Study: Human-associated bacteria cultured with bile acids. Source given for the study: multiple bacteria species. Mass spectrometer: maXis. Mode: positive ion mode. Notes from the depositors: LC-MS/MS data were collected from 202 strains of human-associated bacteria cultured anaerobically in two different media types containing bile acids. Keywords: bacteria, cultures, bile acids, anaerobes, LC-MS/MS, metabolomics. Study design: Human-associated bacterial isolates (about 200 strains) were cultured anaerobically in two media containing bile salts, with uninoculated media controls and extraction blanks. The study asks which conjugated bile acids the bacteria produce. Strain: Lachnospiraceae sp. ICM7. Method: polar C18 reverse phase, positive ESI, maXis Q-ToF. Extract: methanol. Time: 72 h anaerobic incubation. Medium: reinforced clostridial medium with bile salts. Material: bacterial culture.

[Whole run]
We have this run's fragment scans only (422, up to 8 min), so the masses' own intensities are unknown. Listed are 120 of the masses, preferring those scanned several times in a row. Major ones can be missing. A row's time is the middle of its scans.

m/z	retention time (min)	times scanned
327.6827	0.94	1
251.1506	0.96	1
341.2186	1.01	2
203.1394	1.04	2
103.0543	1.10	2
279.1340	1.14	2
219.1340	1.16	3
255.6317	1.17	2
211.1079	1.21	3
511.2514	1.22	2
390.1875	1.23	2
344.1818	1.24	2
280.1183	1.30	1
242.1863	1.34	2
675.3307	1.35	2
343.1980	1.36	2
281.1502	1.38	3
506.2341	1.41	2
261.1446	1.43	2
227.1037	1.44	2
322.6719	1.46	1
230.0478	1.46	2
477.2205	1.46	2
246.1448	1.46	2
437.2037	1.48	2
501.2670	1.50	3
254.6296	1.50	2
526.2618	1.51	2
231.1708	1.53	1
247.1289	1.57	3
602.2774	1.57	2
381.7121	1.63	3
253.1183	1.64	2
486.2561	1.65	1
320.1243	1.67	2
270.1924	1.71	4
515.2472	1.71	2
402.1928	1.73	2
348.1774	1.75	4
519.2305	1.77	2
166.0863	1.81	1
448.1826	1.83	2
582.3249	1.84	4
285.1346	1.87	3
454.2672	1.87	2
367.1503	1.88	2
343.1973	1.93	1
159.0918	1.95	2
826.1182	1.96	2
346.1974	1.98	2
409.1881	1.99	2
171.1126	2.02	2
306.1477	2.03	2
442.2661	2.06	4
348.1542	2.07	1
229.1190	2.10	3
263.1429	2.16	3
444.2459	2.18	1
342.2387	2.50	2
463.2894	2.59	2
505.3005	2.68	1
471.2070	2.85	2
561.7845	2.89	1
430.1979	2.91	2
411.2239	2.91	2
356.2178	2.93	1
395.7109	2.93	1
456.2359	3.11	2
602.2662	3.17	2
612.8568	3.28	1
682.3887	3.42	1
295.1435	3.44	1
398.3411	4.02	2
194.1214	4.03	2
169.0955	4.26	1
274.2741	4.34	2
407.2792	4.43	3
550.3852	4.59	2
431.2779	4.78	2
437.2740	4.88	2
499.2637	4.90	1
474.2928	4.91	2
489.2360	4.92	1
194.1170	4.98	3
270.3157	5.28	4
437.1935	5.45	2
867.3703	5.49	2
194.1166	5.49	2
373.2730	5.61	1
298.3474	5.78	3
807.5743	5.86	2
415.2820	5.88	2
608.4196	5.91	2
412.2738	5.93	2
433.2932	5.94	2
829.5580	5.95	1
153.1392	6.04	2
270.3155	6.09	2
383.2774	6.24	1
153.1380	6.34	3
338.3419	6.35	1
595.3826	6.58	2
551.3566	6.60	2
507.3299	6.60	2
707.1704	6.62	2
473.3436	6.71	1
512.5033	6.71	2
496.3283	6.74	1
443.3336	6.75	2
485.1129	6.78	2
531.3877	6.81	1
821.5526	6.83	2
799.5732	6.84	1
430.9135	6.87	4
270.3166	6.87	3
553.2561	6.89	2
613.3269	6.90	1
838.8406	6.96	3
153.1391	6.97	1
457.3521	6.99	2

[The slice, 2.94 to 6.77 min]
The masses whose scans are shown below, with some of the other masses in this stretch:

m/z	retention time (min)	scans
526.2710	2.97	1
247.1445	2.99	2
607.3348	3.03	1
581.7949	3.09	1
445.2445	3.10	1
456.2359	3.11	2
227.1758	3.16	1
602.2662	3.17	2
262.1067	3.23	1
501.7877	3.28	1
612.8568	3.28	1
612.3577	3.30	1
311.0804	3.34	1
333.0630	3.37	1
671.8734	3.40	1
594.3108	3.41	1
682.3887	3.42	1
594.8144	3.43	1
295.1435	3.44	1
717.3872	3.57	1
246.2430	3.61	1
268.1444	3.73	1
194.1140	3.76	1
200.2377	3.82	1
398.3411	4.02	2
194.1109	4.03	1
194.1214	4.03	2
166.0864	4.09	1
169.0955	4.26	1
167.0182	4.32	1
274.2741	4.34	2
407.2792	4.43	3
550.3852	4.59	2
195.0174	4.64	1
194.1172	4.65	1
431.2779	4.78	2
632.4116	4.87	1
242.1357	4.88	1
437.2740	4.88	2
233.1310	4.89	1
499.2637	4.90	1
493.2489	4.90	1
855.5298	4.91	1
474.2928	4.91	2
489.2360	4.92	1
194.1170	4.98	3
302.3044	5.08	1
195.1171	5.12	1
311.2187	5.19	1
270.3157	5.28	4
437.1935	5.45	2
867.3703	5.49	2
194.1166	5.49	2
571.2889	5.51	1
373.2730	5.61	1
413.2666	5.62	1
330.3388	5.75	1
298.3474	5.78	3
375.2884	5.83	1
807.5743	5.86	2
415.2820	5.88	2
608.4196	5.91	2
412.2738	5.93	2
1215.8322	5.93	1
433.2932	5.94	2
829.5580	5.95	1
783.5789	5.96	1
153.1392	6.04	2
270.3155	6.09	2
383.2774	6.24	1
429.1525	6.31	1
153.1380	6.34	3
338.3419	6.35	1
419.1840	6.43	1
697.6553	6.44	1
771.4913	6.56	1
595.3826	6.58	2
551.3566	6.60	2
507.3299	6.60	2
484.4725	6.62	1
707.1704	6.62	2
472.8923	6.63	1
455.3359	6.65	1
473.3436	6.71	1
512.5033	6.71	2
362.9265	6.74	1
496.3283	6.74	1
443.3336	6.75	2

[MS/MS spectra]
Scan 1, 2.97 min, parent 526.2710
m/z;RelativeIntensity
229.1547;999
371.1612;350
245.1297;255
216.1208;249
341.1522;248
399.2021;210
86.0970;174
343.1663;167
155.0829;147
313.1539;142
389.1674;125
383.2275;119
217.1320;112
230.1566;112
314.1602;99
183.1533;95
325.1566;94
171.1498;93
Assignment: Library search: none. Formula: undetermined. Low-mass fragments fit 171.1498 C9H19N2O+, 86.0970 C5H12N+. Possible markers: 86.0970 (leucine or isoleucine immonium).

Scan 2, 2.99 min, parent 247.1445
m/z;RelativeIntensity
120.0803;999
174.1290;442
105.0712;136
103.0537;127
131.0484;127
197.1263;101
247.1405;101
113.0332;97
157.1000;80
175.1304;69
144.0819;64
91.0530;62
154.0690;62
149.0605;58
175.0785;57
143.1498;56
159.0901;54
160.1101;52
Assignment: Ion formula probably C14H19N2O2+. Confidence 0.64.
Annotated peaks: 103.0537 C8H7+; 120.0803 C8H10N+; 131.0484 C9H7O+; 149.0605 C9H9O2+ loss of C5H10N2

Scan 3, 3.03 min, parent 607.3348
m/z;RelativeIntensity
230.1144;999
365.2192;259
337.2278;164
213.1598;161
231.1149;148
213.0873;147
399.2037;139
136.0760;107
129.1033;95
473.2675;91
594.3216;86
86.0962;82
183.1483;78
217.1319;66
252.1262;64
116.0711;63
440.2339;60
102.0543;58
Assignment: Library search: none. Formula: undetermined. Low-mass fragments fit 136.0760 C8H10NO+, 116.0711 C5H10NO2+, 102.0543 C4H8NO2+, 86.0962 C5H12N+.

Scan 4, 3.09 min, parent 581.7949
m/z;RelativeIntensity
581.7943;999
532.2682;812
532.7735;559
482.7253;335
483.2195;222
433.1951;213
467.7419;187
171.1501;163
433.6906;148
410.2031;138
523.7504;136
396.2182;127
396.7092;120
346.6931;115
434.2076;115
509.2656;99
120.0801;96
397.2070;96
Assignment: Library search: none. Formula: undetermined. Low-mass fragments fit 171.1501 C9H19N2O+, 120.0801 C8H10N+.

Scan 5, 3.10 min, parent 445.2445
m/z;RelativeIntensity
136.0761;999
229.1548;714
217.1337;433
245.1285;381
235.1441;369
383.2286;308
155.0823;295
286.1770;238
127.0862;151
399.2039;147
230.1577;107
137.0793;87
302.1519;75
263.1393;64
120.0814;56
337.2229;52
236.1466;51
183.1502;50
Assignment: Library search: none. Formula candidates: C23H33N4O5+, score 0.19. Neutral losses: C2H6O to 399.2039. Low-mass fragments fit 136.0761 C8H10NO+, 120.0814 C8H10N+. Possible markers: 136.0761 (tyrosine immonium).

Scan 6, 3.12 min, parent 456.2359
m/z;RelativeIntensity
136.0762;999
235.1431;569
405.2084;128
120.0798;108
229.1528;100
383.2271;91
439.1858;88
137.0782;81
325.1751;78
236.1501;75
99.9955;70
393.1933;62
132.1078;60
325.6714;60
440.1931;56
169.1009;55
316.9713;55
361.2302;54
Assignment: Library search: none. Formula: undetermined. Low-mass fragments fit 169.1009 C13H13+, 136.0762 C8H10NO+. Possible markers: 136.0762 (tyrosine immonium).

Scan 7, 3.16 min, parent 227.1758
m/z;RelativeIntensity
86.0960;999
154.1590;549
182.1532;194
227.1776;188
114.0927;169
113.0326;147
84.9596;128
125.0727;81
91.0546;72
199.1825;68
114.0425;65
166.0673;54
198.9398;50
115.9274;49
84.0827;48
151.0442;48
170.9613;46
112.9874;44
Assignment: Ion C12H23N2O2+, likely [M+H]+ of C12H22N2O2; structure open. Confidence 0.70. Likely class: Carboxylic acids and derivatives.
Annotated peaks: 86.0960 C5H12N+; 91.0546 C7H7+; 154.1590 C10H20N+ loss of C2H3NO2; 182.1532 C11H20NO+ loss of CH3NO; 227.1776 C12H23N2O2+ precursor
Structure candidates, most likely first: Cyclo(L-leucyl-leucyl), CC(C)CC1NC(=O)C(CC(C)C)NC1=O as [M+H]+, p=19%; Cyclo-(Leu-Ile), CCC(C)C1N=C(O)C(CC(C)C)N=C1O as [M+H]+, p=11%; Leucylleucine, CC(C)CC(N)C(=O)NC(CC(C)C)C(=O)O as [M+H-H2O]+, p=6%; other, p=64%

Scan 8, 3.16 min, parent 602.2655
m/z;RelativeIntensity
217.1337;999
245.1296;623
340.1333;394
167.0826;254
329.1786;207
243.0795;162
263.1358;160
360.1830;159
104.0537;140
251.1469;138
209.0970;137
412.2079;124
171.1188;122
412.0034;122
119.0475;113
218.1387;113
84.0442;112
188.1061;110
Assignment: Ion C29H40N5O7S+, likely [M+H]+ of C29H39N5O7S; structure open. This scan alone may not settle the call. Confidence 0.90.
Annotated peaks: 84.0442 C4H6NO+; 104.0537 C4H10NS+; 119.0475 C6H5N3+•; 188.1061 C12H14NO+; 209.0970 C15H13O+; 217.1337 C13H17N2O+; 245.1296 C14H17N2O2+; 251.1469 C15H23OS+; 263.1358 C9H19N4O5+; 340.1333 C15H22N3O4S+
Structure candidates for C29H39N5O7S [M+H]+, most likely first: CSCCC(NC(=O)C1CCC(=O)N1)C(=O)N1CCCC1C(=O)NC(Cc1ccccc1)C(=O)N1CCCC1C(=O)O (in silico), p=18%; other, p=82%

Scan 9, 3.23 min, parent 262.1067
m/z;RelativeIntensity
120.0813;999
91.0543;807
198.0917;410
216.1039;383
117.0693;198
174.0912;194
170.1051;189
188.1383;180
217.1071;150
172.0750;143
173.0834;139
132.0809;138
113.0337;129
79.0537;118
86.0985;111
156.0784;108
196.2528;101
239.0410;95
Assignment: Ion C14H16NO4+, likely [M+H]+ of C14H15NO4; structure open. Confidence 0.87.
Annotated peaks: 79.0537 C6H7+; 91.0543 C7H7+; 117.0693 C9H9+; 120.0813 C8H10N+; 132.0809 C9H10N+; 172.0750 C11H10NO+ loss of C3H6O3; 173.0834 C11H11NO+•; 174.0912 C11H12NO+ loss of C3H4O3; 198.0917 C13H12NO+ loss of CH2O2 + H2O

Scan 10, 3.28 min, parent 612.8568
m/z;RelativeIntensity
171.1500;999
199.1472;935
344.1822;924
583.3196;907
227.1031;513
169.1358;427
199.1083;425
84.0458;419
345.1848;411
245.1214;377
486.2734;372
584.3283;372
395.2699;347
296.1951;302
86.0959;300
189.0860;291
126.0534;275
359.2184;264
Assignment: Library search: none. Formula: undetermined. Low-mass fragments fit 171.1500 C9H19N2O+, 86.0959 C5H12N+. Possible markers: 86.0959 (leucine or isoleucine immonium).

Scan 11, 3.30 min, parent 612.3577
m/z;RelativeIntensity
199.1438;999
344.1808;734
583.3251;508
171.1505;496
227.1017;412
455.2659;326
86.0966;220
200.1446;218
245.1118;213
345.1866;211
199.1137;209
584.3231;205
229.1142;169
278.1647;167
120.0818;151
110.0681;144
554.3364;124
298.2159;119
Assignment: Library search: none. Formula: undetermined. Low-mass fragments fit 86.0966 C5H12N+. Possible markers: 86.0966 (leucine or isoleucine immonium).

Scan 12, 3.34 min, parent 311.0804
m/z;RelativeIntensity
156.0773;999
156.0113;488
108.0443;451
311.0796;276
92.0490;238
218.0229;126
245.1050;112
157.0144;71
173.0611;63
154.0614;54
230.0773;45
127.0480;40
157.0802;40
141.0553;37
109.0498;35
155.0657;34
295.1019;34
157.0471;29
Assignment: Likely Sulfadimethoxine, COc1cc(NS(=O)(=O)c2ccc(N)cc2)nc(OC)n1 (C12H14N4O4S, [M+H]+). Confidence 0.79. Likely class: Benzene and substituted derivatives.
Annotated peaks: 92.0490 C6H6N+ from *c1ccc(N)cc1; 108.0443 C6H6NO+; 154.0614 C6H8N3O2+ from *Nc1cc(OC)nc(OC)n1; 156.0113 C6H6NO2S+ from *S(=O)(=O)c1ccc(N)cc1; 156.0773 C6H10N3O2+ from *Nc1cc(OC)nc(OC)n1; 218.0229 C6H8N3O4S+ from *S(=O)(=O)Nc1cc(OC)nc(OC)n1; 311.0796 C12H15N4O4S+ precursor
Structure candidates for C12H14N4O4S [M+H]+, most likely first: Sulfadimethoxine, COc1cc(NS(=O)(=O)c2ccc(N)cc2)nc(OC)n1, p=79%; sulphamoprine, COc1cc(OC)nc(NS(=O)(=O)c2ccc(N)cc2)n1, p=9%; Sulfadoxine, COc1ncnc(NS(=O)(=O)c2ccc(N)cc2)c1OC, p=5%; other, p=7%

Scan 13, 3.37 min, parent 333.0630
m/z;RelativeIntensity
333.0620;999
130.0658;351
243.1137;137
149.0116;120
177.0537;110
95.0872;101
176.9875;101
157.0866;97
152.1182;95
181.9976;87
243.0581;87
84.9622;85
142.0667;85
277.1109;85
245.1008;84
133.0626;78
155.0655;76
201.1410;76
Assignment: Appears at about the same time as scan 12, and together they fit one molecule, C12H14N4O4S, as [M+H]+ there and [M+Na]+ here. [M+Na]+ of C12H14N4O4S; best candidate, uncertain: Sulfadimethoxine, COc1cc(NS(=O)(=O)c2ccc(N)cc2)nc(OC)n1. Confidence 0.51. Likely class: Benzene and substituted derivatives. Another ion of the same compound would help confirm this.
Annotated peaks: 130.0658 C9H8N+; 133.0626 C7H10NaO+; 157.0866 C8H13O3+; 177.0537 C10H9O3+; 245.1008 C10H14N4NaO2+ loss of C2O2S; 333.0620 C12H14N4NaO4S+ precursor

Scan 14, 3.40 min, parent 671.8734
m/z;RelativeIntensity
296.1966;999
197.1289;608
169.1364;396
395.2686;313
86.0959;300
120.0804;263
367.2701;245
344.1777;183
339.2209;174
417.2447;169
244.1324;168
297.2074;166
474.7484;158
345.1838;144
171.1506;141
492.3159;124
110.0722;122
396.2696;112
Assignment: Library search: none. Formula: undetermined. Low-mass fragments fit 120.0804 C8H10N+, 86.0959 C5H12N+. Possible markers: 120.0804 (phenylalanine immonium), 86.0959 (leucine or isoleucine immonium).

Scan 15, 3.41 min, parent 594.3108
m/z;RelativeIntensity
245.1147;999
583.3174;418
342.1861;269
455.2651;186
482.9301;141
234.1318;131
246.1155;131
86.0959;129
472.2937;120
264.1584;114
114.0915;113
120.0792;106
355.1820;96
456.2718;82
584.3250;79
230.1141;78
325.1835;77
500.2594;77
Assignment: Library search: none. Formula: undetermined. Low-mass fragments fit 114.0915 C6H12NO+, 86.0959 C5H12N+.

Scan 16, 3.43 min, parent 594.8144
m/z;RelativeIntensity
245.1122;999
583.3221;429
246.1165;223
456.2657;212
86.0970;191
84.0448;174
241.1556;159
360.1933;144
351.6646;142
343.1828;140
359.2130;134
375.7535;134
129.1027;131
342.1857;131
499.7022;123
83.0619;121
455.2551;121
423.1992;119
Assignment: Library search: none. Formula: undetermined. Low-mass fragments fit 129.1027 C6H13N2O+, 86.0970 C5H12N+, 84.0448 C4H6NO+. Possible markers: 86.0970 (leucine or isoleucine immonium), 84.0448 (glutamate or glutamine fragment).

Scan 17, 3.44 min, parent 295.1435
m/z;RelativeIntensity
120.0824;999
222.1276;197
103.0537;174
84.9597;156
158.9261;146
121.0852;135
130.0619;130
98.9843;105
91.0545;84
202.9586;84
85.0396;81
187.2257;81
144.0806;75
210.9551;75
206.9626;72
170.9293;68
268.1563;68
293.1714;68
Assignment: Ion formula probably C18H19N2O2+. Much of the strong signal is not assigned to this ion.

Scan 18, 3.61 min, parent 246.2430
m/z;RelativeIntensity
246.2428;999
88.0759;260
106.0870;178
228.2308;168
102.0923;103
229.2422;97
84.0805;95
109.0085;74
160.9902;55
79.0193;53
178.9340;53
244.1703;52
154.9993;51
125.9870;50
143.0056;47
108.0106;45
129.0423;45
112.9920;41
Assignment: Composition C14H32NO2+; not identified further.

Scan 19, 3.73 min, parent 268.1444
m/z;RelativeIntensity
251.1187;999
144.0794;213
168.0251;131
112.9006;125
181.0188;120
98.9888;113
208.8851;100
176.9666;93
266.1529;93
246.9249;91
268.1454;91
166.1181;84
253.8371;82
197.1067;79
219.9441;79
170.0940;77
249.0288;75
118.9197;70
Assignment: Ion C16H18N3O+, likely [M+H]+ of C16H17N3O; structure open. Confidence 0.78.
Annotated peaks: 197.1067 C13H13N2+ loss of C3H5NO; 251.1187 C16H15N2O+ loss of NH3; 268.1454 C16H18N3O+ precursor

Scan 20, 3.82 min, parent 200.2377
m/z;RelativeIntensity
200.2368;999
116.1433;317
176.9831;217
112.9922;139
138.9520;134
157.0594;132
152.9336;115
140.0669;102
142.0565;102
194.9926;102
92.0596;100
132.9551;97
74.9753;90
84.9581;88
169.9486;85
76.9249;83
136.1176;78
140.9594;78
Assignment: Ion formula probably C13H30N+.

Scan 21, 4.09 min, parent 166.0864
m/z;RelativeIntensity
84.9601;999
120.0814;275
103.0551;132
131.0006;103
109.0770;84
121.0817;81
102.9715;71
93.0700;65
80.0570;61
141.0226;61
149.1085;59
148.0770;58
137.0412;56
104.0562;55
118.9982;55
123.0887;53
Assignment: Composition C9H12NO2+; not identified further. This scan alone may not settle the call. Much of the strong signal is not assigned to this ion.

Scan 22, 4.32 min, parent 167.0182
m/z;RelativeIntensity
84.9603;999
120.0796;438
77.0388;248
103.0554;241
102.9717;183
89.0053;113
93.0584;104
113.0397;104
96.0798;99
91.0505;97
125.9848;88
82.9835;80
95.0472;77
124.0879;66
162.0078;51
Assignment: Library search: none. Formula: undetermined. Low-mass fragments fit 77.0388 C6H5+.

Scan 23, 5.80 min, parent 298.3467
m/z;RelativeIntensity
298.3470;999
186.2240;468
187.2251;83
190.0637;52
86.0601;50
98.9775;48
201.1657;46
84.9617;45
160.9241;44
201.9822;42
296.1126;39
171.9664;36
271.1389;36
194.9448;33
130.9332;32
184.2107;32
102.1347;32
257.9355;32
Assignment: Ion formula probably C20H44N+.

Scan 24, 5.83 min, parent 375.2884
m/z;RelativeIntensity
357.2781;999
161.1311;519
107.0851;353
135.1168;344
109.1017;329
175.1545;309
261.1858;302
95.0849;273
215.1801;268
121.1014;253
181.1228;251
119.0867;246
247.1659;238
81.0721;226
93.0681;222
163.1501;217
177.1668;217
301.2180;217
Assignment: Composition C24H39O3+; not identified further.

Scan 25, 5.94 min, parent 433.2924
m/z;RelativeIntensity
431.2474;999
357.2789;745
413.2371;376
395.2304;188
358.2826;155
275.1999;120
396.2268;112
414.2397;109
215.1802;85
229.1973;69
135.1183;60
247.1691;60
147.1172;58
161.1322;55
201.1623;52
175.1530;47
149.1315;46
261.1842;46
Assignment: Composition C24H42NaO5+; not identified further. Another ion of the same compound would help confirm this. Much of the strong signal is not assigned to this ion.

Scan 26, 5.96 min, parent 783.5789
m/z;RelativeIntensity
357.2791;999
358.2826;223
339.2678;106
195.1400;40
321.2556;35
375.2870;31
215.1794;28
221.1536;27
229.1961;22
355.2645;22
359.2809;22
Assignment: Tentatively CC(CCC(=O)O)C1CCC2C3C(O)CC4CC(OC(=O)CCC(C)C5CCC6C7C(O)CC8CC(O)CCC8(C)C7CC(O)C56C)CCC4(C)C3CCC12C or a related isomer (C48H78O8, [M+H]+). Confidence 0.51.
Annotated peaks: 339.2678 C24H35O+; 357.2791 C24H37O2+
Structure candidates for C48H78O8 [M+H]+, most likely first: CC(CCC(=O)O)C1CCC2C3C(O)CC4CC(OC(=O)CCC(C)C5CCC6C7C(O)CC8CC(O)CCC8(C)C7CC(O)C56C)CCC4(C)C3CCC12C, p=38%; CC(CCC(=O)OC1CCC2(C)C(C1)CC(O)C1C2CC(O)C2(C)C(C(C)CCC(=O)O)CCC12)C1CCC2C3CCC4CC(O)CCC4(C)C3CC(O)C12C, p=10%; CC(CCC(=O)OC1CCC2(C)C(C1)CC(O)C1C2CC(O)C2(C)C(C(C)CCC(=O)O)CCC12)C1CCC2C3C(O)CC4CC(O)CCC4(C)C3CCC12C, p=7%; other, p=45%

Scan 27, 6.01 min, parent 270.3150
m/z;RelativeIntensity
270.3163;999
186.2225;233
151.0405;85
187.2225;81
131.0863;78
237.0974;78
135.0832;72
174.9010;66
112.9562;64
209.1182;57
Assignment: Composition C18H40N+; not identified further.

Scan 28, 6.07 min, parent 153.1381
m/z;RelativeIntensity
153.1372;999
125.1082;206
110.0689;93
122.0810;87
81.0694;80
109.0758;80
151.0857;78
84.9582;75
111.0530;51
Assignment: Ion formula probably C9H17N2+.

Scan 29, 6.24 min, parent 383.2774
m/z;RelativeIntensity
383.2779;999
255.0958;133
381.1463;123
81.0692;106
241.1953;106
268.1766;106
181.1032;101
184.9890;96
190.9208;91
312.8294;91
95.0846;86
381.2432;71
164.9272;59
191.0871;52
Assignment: Ion formula probably C20H40NaO5+. Another ion of the same compound would help confirm this.

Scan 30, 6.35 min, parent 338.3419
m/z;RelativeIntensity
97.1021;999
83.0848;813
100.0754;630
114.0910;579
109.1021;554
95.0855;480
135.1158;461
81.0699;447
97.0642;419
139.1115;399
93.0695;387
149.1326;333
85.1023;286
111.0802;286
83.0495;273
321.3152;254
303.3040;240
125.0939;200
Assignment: Ion C22H44NO+, likely [M+H]+ of C22H43NO; structure open. Confidence 0.93. Likely class: Fatty Acyls.
Annotated peaks: 81.0699 C6H9+; 83.0495 C5H7O+; 83.0848 C6H11+; 93.0695 C7H9+; 95.0855 C7H11+; 97.0642 C6H9O+; 97.1021 C7H13+; 100.0754 C5H10NO+; 109.1021 C8H13+; 111.0802 C7H11O+; 114.0910 C6H12NO+; 139.1115 C9H15O+; 149.1326 C11H17+; 303.3040 C22H39+ loss of H2O + NH3; 321.3152 C22H41O+ loss of NH3

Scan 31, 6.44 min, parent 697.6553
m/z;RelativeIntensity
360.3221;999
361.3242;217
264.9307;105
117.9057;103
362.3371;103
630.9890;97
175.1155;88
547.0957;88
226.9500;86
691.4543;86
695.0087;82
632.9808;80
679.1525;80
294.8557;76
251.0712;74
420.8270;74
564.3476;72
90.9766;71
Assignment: Ion formula probably C44H86N2NaO2+. This scan alone may not settle the call. Confidence 0.86.
Annotated peaks: 360.3221 C22H43NNaO+; 362.3371 C22H45NNaO+

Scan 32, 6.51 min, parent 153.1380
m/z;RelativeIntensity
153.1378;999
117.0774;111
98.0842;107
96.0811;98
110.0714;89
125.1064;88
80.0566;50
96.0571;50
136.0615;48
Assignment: Ion formula probably C9H17N2+.

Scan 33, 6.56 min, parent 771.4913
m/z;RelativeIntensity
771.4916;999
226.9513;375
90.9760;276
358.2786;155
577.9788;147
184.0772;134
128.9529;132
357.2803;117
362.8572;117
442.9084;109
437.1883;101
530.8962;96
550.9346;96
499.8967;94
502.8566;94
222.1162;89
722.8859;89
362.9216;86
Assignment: Ion formula probably C40H72N2O10P+.

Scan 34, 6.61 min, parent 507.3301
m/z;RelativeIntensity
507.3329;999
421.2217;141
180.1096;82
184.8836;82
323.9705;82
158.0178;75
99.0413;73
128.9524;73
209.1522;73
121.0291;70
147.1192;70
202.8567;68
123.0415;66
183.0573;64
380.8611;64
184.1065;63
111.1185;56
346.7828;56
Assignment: Ion formula probably C29H47O7+. This scan alone may not settle the call.

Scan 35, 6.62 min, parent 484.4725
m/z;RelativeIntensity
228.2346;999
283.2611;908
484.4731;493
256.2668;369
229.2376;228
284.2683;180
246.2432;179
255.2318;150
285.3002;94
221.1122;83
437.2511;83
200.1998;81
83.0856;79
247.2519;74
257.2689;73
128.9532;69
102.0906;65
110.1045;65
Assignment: Composition C30H62NO3+; not identified further. This scan alone may not settle the call.

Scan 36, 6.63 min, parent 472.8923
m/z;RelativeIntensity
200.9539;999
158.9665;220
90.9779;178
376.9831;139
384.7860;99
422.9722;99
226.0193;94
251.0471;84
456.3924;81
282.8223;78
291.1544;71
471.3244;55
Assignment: Likely inorganic or metal-containing ion. Confidence 0.65.

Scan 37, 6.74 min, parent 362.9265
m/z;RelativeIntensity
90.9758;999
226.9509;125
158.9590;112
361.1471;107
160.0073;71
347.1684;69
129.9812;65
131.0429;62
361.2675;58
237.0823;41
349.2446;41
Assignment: Likely salt cluster ion. Confidence 0.80.

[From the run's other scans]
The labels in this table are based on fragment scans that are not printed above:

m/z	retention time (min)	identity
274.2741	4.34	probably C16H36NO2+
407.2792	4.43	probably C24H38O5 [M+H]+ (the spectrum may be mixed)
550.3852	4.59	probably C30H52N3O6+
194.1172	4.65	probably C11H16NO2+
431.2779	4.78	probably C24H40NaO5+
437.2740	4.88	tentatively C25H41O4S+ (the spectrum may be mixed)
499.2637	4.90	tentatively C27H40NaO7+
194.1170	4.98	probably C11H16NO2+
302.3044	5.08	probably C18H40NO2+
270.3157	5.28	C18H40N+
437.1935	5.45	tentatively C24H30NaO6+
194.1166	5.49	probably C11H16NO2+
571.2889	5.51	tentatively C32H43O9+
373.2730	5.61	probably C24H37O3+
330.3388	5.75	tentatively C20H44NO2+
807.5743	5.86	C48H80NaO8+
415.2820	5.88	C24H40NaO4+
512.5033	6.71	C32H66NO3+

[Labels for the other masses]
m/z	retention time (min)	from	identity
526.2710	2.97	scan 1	unassigned
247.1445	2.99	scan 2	tentatively C14H19N2O2+
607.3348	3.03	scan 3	unassigned
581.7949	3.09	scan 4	unassigned
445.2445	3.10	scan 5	unassigned
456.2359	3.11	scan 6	unassigned
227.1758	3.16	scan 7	probably C12H22N2O2 [M+H]+
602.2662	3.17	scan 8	probably C29H39N5O7S [M+H]+
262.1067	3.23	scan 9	probably C14H15NO4 [M+H]+
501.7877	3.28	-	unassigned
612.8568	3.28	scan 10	unassigned
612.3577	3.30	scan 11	unassigned
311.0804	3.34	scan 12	likely Sulfadimethoxine, C12H14N4O4S [M+H]+, often an added standard
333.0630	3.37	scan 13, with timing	probably [M+Na]+ of the molecule that gives 311.0804 (likely Sulfadimethoxine), often an added standard
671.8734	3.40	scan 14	unassigned
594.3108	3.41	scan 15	unassigned
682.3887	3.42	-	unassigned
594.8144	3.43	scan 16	unassigned
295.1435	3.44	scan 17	tentatively C18H19N2O2+ (the spectrum may be mixed)
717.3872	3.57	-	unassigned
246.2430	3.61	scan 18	probably C14H32NO2+
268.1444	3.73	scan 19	probably C16H17N3O [M+H]+
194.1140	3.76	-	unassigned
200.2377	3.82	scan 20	tentatively C13H30N+
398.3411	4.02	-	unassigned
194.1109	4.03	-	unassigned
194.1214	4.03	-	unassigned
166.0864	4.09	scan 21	probably C9H12NO2+ (the spectrum may be mixed)
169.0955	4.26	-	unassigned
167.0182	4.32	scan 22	unassigned
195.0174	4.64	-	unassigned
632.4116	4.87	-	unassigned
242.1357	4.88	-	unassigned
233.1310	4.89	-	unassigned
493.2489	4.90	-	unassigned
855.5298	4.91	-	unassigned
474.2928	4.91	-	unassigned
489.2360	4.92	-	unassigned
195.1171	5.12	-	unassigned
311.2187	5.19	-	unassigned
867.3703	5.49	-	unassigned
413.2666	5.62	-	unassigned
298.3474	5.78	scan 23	tentatively C20H44N+
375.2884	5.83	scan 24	probably C24H39O3+
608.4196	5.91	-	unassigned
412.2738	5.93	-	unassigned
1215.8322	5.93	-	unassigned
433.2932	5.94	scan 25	probably C24H42NaO5+ (the spectrum may be mixed)
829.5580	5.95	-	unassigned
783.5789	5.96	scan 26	tentatively CC(CCC(=O)O)C1CCC2C3C(O)CC4CC(OC(=O)CCC(C)C5CCC6C7C(O)CC8CC(O)CCC8(C)C7CC(O)C56C)CCC4(C)C3CCC12C or an isomer, C48H78O8 [M+H]+
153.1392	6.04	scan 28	tentatively C9H17N2+
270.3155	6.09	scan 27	probably C18H40N+
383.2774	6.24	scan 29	tentatively C20H40NaO5+
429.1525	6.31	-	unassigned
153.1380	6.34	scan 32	tentatively C9H17N2+
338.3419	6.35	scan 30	probably C22H43NO [M+H]+
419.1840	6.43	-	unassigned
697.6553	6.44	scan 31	tentatively C44H86N2NaO2+
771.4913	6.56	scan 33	tentatively C40H72N2O10P+
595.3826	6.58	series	probably a PEG-type polymer or detergent, one of a series 44.026 Da apart in neutral mass
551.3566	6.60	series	probably a PEG-type polymer or detergent, one of a series 44.026 Da apart in neutral mass
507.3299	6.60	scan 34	tentatively C29H47O7+, in a PEG-type series, so probably a contaminant
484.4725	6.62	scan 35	probably C30H62NO3+
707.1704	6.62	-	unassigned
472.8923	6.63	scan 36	probably an inorganic or metal-containing ion
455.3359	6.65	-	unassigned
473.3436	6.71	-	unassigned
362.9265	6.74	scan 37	probably a salt cluster ion
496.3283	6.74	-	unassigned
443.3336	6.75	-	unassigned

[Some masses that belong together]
- At 3.34 min, 2 masses probably come from one molecule, likely Sulfadimethoxine (C12H14N4O4S), often an added standard: 311.0804 [M+H]+ and 333.0630 [M+Na]+.